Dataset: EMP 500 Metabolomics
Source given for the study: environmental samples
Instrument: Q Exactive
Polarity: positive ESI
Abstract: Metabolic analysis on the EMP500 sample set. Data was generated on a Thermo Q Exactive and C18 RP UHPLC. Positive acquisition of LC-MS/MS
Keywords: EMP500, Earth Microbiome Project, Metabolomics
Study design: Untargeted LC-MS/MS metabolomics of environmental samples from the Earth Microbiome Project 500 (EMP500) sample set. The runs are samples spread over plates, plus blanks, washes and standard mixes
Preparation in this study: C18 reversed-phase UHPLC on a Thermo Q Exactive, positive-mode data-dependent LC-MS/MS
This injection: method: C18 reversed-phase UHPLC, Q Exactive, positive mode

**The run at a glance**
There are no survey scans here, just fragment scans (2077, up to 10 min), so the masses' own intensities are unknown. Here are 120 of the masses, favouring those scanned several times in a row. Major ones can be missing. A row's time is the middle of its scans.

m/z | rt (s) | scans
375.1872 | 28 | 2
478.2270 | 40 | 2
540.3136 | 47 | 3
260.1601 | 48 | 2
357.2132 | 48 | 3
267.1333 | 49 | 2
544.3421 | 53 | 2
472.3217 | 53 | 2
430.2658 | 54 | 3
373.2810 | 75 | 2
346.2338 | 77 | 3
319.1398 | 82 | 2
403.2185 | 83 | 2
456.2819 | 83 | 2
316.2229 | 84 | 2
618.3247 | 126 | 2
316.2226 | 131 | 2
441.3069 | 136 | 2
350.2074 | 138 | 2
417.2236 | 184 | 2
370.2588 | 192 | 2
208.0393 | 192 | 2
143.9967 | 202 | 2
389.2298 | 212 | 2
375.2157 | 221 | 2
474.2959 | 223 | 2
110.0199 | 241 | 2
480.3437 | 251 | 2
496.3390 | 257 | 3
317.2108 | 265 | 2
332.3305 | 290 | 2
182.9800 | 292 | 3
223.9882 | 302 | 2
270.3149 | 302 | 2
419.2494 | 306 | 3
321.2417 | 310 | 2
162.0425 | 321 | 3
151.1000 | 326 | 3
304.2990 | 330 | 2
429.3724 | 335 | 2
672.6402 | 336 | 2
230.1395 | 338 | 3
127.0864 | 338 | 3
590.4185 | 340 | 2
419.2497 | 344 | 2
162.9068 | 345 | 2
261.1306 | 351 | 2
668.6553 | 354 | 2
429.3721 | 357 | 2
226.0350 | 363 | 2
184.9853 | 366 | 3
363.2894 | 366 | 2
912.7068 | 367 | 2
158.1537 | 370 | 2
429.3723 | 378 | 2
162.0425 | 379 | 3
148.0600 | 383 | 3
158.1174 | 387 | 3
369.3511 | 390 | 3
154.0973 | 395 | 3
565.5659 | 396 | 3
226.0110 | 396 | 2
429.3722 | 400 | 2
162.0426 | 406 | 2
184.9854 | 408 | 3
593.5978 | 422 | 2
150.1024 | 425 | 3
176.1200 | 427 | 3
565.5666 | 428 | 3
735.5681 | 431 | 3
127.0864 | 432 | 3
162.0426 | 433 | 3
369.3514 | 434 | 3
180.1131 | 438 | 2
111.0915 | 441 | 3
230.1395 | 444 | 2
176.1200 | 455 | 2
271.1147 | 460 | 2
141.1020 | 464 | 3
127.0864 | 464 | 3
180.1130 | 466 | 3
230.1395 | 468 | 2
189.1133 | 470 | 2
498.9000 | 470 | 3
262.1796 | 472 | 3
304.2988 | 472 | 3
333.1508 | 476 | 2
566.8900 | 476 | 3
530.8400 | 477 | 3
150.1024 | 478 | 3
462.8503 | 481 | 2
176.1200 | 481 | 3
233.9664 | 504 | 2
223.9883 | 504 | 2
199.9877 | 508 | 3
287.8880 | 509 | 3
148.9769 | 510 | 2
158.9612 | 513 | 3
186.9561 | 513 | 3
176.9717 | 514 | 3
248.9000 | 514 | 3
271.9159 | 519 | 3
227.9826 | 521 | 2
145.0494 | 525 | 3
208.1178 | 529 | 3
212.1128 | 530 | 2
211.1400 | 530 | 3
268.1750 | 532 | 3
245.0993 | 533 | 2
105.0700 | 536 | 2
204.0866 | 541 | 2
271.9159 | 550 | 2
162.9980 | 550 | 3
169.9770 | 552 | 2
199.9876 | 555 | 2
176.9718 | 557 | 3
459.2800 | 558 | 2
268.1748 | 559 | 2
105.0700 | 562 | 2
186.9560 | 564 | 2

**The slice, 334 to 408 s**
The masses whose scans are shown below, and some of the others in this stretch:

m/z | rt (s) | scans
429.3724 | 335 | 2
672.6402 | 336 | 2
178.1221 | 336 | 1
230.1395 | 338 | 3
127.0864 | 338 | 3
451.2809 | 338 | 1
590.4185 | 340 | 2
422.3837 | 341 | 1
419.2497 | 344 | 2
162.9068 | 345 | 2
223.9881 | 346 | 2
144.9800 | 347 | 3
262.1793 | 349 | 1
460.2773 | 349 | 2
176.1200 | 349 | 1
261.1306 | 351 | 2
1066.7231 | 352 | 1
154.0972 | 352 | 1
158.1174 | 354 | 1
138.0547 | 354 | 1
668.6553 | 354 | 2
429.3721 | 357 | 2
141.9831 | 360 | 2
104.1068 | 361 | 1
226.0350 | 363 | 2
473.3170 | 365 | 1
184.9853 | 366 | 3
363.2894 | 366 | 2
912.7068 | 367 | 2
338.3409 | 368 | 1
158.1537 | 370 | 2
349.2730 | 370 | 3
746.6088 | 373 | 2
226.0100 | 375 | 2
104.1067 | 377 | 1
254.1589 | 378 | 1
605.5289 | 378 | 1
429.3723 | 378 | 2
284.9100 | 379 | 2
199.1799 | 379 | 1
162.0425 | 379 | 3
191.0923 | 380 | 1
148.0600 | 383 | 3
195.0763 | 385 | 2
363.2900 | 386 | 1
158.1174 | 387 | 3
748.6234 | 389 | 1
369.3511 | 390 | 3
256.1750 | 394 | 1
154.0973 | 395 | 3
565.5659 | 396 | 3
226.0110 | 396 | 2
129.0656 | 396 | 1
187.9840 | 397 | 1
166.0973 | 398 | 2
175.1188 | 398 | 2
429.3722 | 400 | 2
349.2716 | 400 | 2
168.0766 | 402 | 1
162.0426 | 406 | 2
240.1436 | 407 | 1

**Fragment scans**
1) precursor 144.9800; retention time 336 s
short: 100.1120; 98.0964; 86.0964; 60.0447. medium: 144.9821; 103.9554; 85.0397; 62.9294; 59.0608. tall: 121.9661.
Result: Likely inorganic or metal-containing ion. A better scan would help confirm this.

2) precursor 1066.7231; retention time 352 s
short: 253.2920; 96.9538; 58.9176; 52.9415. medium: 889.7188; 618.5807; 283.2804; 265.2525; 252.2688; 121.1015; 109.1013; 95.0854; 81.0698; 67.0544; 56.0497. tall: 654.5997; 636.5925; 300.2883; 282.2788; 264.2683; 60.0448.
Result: Tentative composition C55H104NO18+.
Peak formulas, by exact mass:
  56.0497 C3H6N+
  60.0448 C2H6NO+
  67.0544 C5H7+
  81.0698 C6H9+
  95.0854 C7H11+
  109.1013 C8H13+
  121.1015 C9H13+
  252.2688 C17H34N+
  264.2683 C18H34N+
  265.2525 C18H33O+
  282.2788 C18H36NO+
  300.2883 C18H38NO2+
  618.5807 C40H76NO3+
  636.5925 C40H78NO4+

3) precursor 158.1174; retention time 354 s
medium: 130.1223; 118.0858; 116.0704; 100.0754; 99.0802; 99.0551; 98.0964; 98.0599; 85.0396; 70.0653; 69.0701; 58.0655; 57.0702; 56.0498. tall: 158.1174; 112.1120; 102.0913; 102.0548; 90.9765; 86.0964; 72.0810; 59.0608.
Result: Ion C8H16NO2+, likely [M+H]+ of C8H15NO2; structure open. Likely class: Carboxylic acids and derivatives.
Peak formulas, by exact mass:
  56.0498 C3H6N+ (loss of C5H10O2)
  57.0702 C4H9+ (loss of C4H7NO2)
  58.0655 C3H8N+ (loss of C5H8O2)
  69.0701 C5H9+ (loss of C3H7NO2)
  70.0653 C4H8N+ (loss of C4H8O2)
  72.0810 C4H10N+ (loss of C4H6O2)
  86.0964 C5H12N+ (loss of C3H4O2)
  98.0599 C5H8NO+ (loss of C3H8O)
  98.0964 C6H12N+ (loss of C2H4O2)
  99.0802 C6H11O+ (loss of C2H5NO)
  100.0754 C5H10NO+ (loss of C3H6O)
  102.0548 C4H8NO2+ (loss of C4H8)
  102.0913 C5H12NO+ (loss of C3H4O)
  112.1120 C7H14N+ (loss of CH2O2)
  116.0704 C5H10NO2+ (loss of C3H6)
  118.0858 C5H12NO2+ (loss of C3H4)
  130.1223 C7H16NO+ (loss of CO)
  158.1174 C8H16NO2+ (precursor)

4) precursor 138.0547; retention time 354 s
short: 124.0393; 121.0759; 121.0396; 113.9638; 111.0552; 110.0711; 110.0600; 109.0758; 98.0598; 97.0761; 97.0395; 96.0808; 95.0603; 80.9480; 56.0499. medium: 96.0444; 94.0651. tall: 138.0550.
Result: Composition C7H8NO2+; not identified further. Likely class: Pyridines and derivatives.
Peak formulas, by exact mass:
  56.0499 C3H6N+ (loss of C4H2O2)
  94.0651 C6H8N+ (loss of CO2)
  96.0444 C5H6NO+ (loss of C2H2O)
  110.0600 C6H8NO+ (loss of CO)
  124.0393 C6H6NO2+ (loss of CH2)
  138.0550 C7H8NO2+ (precursor)

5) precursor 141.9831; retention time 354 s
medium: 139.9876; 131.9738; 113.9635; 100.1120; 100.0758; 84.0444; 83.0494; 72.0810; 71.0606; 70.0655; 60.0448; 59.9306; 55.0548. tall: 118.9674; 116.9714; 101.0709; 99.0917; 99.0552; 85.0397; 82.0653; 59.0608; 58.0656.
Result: Likely inorganic or metal-containing ion. A better scan would help confirm this.

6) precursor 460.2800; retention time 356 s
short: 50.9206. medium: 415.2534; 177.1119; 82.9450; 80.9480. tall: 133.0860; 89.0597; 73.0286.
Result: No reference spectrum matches. Candidate ion formulas, none certain: C25H38N3O5+ 0.50; C21H44NNaO6P+ 0.17. By mass alone: 133.0860 C6H13O3+, 89.0597 C4H9O2+, 73.0286 C3H5O2+.

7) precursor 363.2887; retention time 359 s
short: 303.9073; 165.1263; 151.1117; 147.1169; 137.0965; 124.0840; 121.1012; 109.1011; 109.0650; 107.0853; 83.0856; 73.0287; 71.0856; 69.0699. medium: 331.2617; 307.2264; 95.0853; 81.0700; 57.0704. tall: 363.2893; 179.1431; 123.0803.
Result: Composition C23H39O3+; not identified further. Likely class: Fatty Acyls.
Peak formulas, by exact mass:
  57.0704 C4H9+
  69.0699 C5H9+
  71.0856 C5H11+
  73.0287 C3H5O2+
  81.0700 C6H9+
  83.0856 C6H11+
  95.0853 C7H11+
  107.0853 C8H11+
  109.0650 C7H9O+
  109.1011 C8H13+
  121.1012 C9H13+
  123.0803 C8H11O+
  137.0965 C9H13O+
  147.1169 C11H15+
  151.1117 C10H15O+
  179.1431 C12H19O+ (loss of C11H20O2)
  307.2264 C19H31O3+ (loss of C4H8)
  331.2617 C22H35O2+ (loss of CH4O)
  363.2893 C23H39O3+ (precursor)

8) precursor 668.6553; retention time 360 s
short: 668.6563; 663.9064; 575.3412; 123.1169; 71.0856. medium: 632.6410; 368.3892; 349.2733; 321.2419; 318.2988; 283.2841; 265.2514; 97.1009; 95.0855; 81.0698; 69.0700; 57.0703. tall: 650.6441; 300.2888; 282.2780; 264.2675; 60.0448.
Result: Tentatively the lipid Cer 42:0;O3 (C42H85NO4, [M+H]+).
Peak formulas, by exact mass:
  57.0703 C4H9+
  60.0448 C2H6NO+
  69.0700 C5H9+
  71.0856 C5H11+
  81.0698 C6H9+
  95.0855 C7H11+
  97.1009 C7H13+
  123.1169 C9H15+
  264.2675 C18H34N+
  265.2514 C18H33O+
  282.2780 C18H36NO+
  300.2888 C18H38NO2+
  318.2988 C18H40NO3+
  368.3892 C24H50NO+
  650.6441 C42H84NO3+ (loss of H2O)
  668.6563 C42H86NO4+ (precursor)

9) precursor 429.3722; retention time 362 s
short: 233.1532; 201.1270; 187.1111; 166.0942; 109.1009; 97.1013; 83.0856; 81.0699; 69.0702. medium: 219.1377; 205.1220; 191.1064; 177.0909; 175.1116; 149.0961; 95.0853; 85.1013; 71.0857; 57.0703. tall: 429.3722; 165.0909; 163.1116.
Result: Composition C29H49O2+; not identified further. Likely class: Prenol lipids.
Peak formulas, by exact mass:
  57.0703 C4H9+
  71.0857 C5H11+
  85.1013 C6H13+
  95.0853 C7H11+
  149.0961 C10H13O+
  163.1116 C11H15O+
  165.0909 C10H13O2+
  175.1116 C12H15O+
  177.0909 C11H13O2+
  191.1064 C12H15O2+
  205.1220 C13H17O2+
  219.1377 C14H19O2+
  429.3722 C29H49O2+ (precursor)

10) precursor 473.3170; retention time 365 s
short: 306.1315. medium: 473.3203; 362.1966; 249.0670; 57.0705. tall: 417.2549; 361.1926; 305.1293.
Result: Ion C29H46O3P+, likely [M+H]+ of C29H45O3P; structure open. Likely class: Benzene and substituted derivatives.
Peak formulas, by exact mass:
  57.0705 C4H9+
  249.0670 C13H14O3P+
  305.1293 C17H22O3P+ (loss of C12H24)
  361.1926 C21H30O3P+ (loss of C8H16)
  417.2549 C25H38O3P+ (loss of C4H8)
  473.3203 C29H46O3P+ (precursor)
Candidates for C29H45O3P [M+H]+, with the chance of each:
  CC(C)(C)c1ccc(OP(C)(=O)Oc2ccc(C(C)(C)C)cc2C(C)(C)C)c(C(C)(C)C)c1 0.25
  bis(2,4-ditert-butylphenyl) methyl phosphite, COP(Oc1ccc(C(C)(C)C)cc1C(C)(C)C)Oc1ccc(C(C)(C)C)cc1C(C)(C)C 0.14
  Cc1cc(C(C)(C)C)c(OP(O)Oc2ccc(C(C)(C)C)cc2C(C)(C)C)c(C(C)(C)C)c1 0.11
  something else 0.50

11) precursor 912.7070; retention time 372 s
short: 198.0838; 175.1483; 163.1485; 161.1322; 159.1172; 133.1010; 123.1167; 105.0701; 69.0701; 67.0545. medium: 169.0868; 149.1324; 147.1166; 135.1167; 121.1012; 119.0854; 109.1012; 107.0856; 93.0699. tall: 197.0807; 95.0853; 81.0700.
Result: Ion C59H94NO6+, likely [M+NH4]+ of C59H90O6; structure open.
Peak formulas, by exact mass:
  67.0545 C5H7+
  81.0700 C6H9+
  93.0699 C7H9+
  95.0853 C7H11+
  105.0701 C8H9+
  107.0856 C8H11+
  109.1012 C8H13+
  119.0854 C9H11+
  121.1012 C9H13+
  123.1167 C9H15+
  135.1167 C10H15+
  147.1166 C11H15+
  149.1324 C11H17+
  161.1322 C12H17+
  163.1485 C12H19+
  169.0868 C9H13O3+
  175.1483 C13H19+
  197.0807 C10H13O4+

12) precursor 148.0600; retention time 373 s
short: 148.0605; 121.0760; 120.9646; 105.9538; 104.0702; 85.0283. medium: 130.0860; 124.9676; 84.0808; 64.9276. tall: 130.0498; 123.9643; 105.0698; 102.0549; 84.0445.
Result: C5H9NO4, seen as [M+H]+; assigned to glutamic acid, NC(CCC(=O)O)C(=O)O. Likely class: Carboxylic acids and derivatives.
Peak formulas, by exact mass:
  84.0445 C4H6NO+ (loss of CH2O2 + H2O)
  102.0549 C4H8NO2+ (loss of CH2O2)
  130.0498 C5H8NO3+ (loss of H2O)
  148.0605 C5H10NO4+ (precursor)
Candidates for C5H9NO4 [M+H]+, with the chance of each:
  glutamic acid, NC(CCC(=O)O)C(=O)O 0.94
  something else 0.06

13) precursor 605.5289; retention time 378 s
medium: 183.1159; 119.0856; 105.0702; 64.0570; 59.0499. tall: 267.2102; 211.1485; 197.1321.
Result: Tentative composition C42H69O2+.
Peak formulas, by exact mass:
  59.0499 C3H7O+
  105.0702 C8H9+
  119.0856 C9H11+
  183.1159 C14H15+
  197.1321 C15H17+
  211.1485 C16H19+
  267.2102 C20H27+

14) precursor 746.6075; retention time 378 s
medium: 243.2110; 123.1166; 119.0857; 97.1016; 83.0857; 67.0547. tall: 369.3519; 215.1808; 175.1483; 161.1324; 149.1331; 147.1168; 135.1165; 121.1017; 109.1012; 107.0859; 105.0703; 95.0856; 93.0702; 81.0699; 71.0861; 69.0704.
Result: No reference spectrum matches. Candidate ion formulas, none certain: C49H80NO4+ 0.56. The first would be C49H76O4 as [M+NH4]+. If C49H80NO4+: peaks explained: 369.3519 C27H45+, 243.2110 C18H27+, 175.1483 C13H19+, 161.1324 C12H17+, 149.1331 C11H17+, 147.1168 C11H15+, 135.1165 C10H15+, 123.1166 C9H15+, 121.1017 C9H13+, 119.0857 C9H11+, 109.1012 C8H13+, 107.0859 C8H11+, 105.0703 C8H9+, 97.1016 C7H13+, 95.0856 C7H11+, 93.0702 C7H9+, 83.0857 C6H11+, 81.0699 C6H9+, 71.0861 C5H11+, 69.0704 C5H9+, 67.0547 C5H7+.

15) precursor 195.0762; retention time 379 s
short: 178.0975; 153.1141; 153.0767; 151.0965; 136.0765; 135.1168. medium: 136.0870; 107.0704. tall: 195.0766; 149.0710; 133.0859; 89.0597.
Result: Tentative composition C9H11N2O3+.

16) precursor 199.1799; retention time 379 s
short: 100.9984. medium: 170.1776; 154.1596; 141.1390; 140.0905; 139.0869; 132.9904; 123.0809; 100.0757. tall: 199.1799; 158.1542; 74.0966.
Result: Composition C11H23N2O+; not identified further.
Peak formulas, by exact mass:
  74.0966 C4H12N+ (loss of C7H11NO)
  100.0757 C5H10NO+ (loss of C6H13N)
  141.1390 C8H17N2+ (loss of C3H6O)
  154.1596 C10H20N+ (loss of CH3NO)
  158.1542 C9H20NO+ (loss of C2H3N)
  199.1799 C11H23N2O+ (precursor)

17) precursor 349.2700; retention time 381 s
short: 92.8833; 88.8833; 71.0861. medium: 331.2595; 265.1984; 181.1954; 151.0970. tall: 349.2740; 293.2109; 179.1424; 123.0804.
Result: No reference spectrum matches. No confident formula. By mass alone: 123.0804 C8H11O+, 71.0861 C5H11+.

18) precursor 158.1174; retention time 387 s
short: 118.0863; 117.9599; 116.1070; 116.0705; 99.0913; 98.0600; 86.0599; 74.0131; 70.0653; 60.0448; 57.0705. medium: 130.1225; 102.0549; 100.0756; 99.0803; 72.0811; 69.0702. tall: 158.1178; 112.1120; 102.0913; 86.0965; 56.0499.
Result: Ion C8H16NO2+, likely [M+H]+ of C8H15NO2; structure open.
Peak formulas, by exact mass:
  56.0499 C3H6N+ (loss of C5H10O2)
  57.0705 C4H9+ (loss of C4H7NO2)
  60.0448 C2H6NO+ (loss of C6H10O)
  69.0702 C5H9+ (loss of C3H7NO2)
  70.0653 C4H8N+ (loss of C4H8O2)
  72.0811 C4H10N+ (loss of C4H6O2)
  86.0965 C5H12N+ (loss of C3H4O2)
  99.0803 C6H11O+ (loss of C2H5NO)
  100.0756 C5H10NO+ (loss of C3H6O)
  102.0549 C4H8NO2+ (loss of C4H8)
  102.0913 C5H12NO+ (loss of C3H4O)
  112.1120 C7H14N+ (loss of CH2O2)
  130.1225 C7H16NO+ (loss of CO)
  158.1178 C8H16NO2+ (precursor)
Candidates for C8H15NO2 [M+H]+, with the chance of each:
  2-(ethenylamino)-4-methylpentanoic acid, C=CNC(CC(C)C)C(=O)O 0.12
  2-methyl-4-(2-methylpropyl)-1,3-oxazolidin-5-one, CC(C)CC1NC(C)OC1=O 0.04
  something else 0.84

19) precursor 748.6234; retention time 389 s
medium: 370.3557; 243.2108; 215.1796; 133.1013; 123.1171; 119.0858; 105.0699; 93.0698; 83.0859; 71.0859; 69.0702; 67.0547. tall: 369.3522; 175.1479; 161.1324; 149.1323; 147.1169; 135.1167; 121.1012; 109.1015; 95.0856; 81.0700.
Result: Tentative composition C49H82NO4+.
Peak formulas, by exact mass:
  67.0547 C5H7+
  69.0702 C5H9+
  71.0859 C5H11+
  81.0700 C6H9+
  83.0859 C6H11+
  93.0698 C7H9+
  95.0856 C7H11+
  105.0699 C8H9+
  109.1015 C8H13+
  119.0858 C9H11+
  121.1012 C9H13+
  123.1171 C9H15+
  133.1013 C10H13+
  135.1167 C10H15+
  147.1169 C11H15+
  149.1323 C11H17+
  161.1324 C12H17+
  175.1479 C13H19+
  215.1796 C16H23+
  243.2108 C18H27+
  369.3522 C27H45+

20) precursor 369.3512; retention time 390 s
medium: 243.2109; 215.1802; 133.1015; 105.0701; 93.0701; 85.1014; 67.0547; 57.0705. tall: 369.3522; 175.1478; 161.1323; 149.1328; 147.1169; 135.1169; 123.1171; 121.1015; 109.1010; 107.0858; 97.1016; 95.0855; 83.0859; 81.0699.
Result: Composition C27H45+; not identified further. Likely class: Steroids and steroid derivatives.
Peak formulas, by exact mass:
  57.0705 C4H9+
  67.0547 C5H7+
  81.0699 C6H9+
  83.0859 C6H11+
  85.1014 C6H13+
  93.0701 C7H9+
  95.0855 C7H11+
  97.1016 C7H13+
  105.0701 C8H9+
  107.0858 C8H11+
  109.1010 C8H13+
  121.1015 C9H13+
  123.1171 C9H15+
  133.1015 C10H13+
  135.1169 C10H15+
  147.1169 C11H15+
  149.1328 C11H17+
  161.1323 C12H17+
  175.1478 C13H19+ (loss of C14H26)
  215.1802 C16H23+ (loss of C11H22)
  243.2109 C18H27+ (loss of C9H18)
  369.3522 C27H45+ (precursor)

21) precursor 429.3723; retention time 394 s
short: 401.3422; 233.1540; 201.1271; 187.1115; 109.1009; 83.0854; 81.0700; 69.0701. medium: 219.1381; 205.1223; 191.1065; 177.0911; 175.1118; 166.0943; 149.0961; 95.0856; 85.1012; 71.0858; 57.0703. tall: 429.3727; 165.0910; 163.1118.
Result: Composition C29H49O2+; not identified further. Likely class: Prenol lipids.
Peak formulas, by exact mass:
  57.0703 C4H9+
  71.0858 C5H11+
  85.1012 C6H13+
  95.0856 C7H11+
  149.0961 C10H13O+
  163.1118 C11H15O+
  165.0910 C10H13O2+
  175.1118 C12H15O+
  177.0911 C11H13O2+
  191.1065 C12H15O2+
  205.1223 C13H17O2+
  219.1381 C14H19O2+
  429.3727 C29H49O2+ (precursor)

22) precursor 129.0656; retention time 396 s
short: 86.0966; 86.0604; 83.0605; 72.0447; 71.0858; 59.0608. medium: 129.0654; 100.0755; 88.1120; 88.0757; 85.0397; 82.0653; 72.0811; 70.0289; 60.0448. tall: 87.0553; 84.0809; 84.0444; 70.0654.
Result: Composition C5H9N2O2+; not identified further.
Peak formulas, by exact mass:
  60.0448 C2H6NO+ (loss of C3H3NO)
  70.0289 C3H4NO+ (loss of C2H5NO)
  70.0654 C4H8N+ (loss of CHNO2)
  84.0444 C4H6NO+ (loss of CH3NO)
  85.0397 C3H5N2O+ (loss of C2H4O)
  87.0553 C3H7N2O+ (loss of C2H2O)
  129.0654 C5H9N2O2+ (precursor)

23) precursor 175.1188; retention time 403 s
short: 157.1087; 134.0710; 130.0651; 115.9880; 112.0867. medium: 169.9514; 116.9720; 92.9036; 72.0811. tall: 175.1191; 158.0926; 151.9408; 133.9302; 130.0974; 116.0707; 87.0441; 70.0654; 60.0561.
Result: [M+H]+ of C6H14N4O2, probably Arginine, NC(N)=NCCCC(N)C(=O)O. Likely class: Carboxylic acids and derivatives.
Peak formulas, by exact mass:
  70.0654 C4H8N+ (loss of C2H7N3O2)
  72.0811 C4H10N+ (loss of C2H5N3O2)
  87.0441 C4H7O2+ (loss of C2H8N4)
  116.0707 C5H10NO2+ (piece *CCCC(N)C(=O)O)
  130.0974 C5H12N3O+ (loss of CH3NO)
  157.1087 C6H13N4O+ (loss of H2O)
  158.0926 C6H12N3O2+ (loss of NH3)
  175.1191 C6H15N4O2+ (precursor)
Candidates for C6H14N4O2 [M+H]+, with the chance of each:
  Arginine, NC(N)=NCCCC(N)C(=O)O 0.86
  something else 0.14

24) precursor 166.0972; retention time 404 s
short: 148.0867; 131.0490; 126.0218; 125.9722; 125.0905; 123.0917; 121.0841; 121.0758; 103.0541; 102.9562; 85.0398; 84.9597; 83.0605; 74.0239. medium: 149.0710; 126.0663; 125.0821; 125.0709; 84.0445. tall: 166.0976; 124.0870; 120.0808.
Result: Composition C8H12N3O+; not identified further.
Peak formulas, by exact mass:
  84.0445 C4H6NO+ (loss of C4H6N2)
  124.0870 C6H10N3+ (loss of C2H2O)
  125.0709 C6H9N2O+ (loss of C2H3N)
  126.0663 C5H8N3O+ (loss of C3H4)
  148.0867 C8H10N3+ (loss of H2O)
  149.0710 C8H9N2O+ (loss of NH3)
  166.0976 C8H12N3O+ (precursor)

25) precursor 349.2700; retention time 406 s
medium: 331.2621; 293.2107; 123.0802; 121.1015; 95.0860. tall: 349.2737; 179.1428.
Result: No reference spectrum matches. Candidate ion formulas, none certain: C17H37N2O5+ 0.14; C20H38NaO3+ 0.09. By mass alone: 123.0802 C8H11O+, 121.1015 C9H13+, 95.0860 C7H11+.

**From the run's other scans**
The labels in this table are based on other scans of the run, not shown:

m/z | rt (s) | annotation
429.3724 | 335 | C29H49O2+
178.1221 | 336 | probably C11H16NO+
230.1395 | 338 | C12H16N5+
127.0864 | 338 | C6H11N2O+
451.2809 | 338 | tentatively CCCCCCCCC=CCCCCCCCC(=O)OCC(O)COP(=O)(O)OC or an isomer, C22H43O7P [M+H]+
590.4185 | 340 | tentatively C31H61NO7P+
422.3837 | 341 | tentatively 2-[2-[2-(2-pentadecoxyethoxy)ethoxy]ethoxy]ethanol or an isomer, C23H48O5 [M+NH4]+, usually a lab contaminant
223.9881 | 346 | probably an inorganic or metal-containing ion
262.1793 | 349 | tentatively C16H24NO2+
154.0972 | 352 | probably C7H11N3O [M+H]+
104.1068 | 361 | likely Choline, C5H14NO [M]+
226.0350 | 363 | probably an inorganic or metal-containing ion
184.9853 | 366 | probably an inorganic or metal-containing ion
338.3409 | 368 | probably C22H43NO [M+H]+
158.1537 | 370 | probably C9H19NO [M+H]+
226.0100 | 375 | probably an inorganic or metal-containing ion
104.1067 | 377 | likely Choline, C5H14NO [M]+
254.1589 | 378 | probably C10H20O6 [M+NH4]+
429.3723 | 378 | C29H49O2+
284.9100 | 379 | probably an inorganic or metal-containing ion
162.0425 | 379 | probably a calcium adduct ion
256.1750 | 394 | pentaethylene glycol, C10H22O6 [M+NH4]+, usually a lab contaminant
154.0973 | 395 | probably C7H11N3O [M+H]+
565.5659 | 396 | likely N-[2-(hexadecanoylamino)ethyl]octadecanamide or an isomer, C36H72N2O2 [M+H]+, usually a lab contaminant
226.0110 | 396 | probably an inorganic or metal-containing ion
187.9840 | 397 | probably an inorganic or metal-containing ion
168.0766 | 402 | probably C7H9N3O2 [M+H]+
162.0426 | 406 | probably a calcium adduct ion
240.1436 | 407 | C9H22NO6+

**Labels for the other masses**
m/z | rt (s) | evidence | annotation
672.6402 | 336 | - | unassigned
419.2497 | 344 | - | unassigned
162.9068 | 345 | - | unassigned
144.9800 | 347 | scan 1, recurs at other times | probably an inorganic or metal-containing ion (perhaps background, or a peak's tail)
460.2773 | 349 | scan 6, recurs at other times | unassigned (perhaps background, or a peak's tail)
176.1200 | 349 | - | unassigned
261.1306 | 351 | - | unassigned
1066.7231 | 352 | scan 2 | tentatively C55H104NO18+
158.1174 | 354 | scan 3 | probably C8H15NO2 [M+H]+
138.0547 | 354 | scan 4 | C7H8NO2+
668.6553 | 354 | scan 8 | tentatively Cer 42:0;O3, C42H85NO4 [M+H]+
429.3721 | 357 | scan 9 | C29H49O2+
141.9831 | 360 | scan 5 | probably an inorganic or metal-containing ion
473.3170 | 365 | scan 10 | probably C29H45O3P [M+H]+
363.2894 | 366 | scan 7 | C23H39O3+
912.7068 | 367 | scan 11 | probably C59H90O6 [M+NH4]+
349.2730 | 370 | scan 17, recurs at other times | unassigned (perhaps background, or a peak's tail)
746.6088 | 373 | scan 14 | unassigned
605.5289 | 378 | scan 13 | tentatively C42H69O2+
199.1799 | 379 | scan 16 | C11H23N2O+
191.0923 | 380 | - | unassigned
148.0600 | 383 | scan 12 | glutamic acid, C5H9NO4 [M+H]+
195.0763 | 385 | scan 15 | tentatively C9H11N2O3+
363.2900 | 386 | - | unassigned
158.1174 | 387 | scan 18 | probably C8H15NO2 [M+H]+
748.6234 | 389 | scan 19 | tentatively C49H82NO4+
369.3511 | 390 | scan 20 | C27H45+
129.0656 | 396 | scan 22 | C5H9N2O2+
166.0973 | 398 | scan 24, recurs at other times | C8H12N3O+ (perhaps background, or a peak's tail)
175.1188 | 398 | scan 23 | likely Arginine, C6H14N4O2 [M+H]+
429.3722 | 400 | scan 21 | C29H49O2+
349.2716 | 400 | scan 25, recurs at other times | unassigned (perhaps background, or a peak's tail)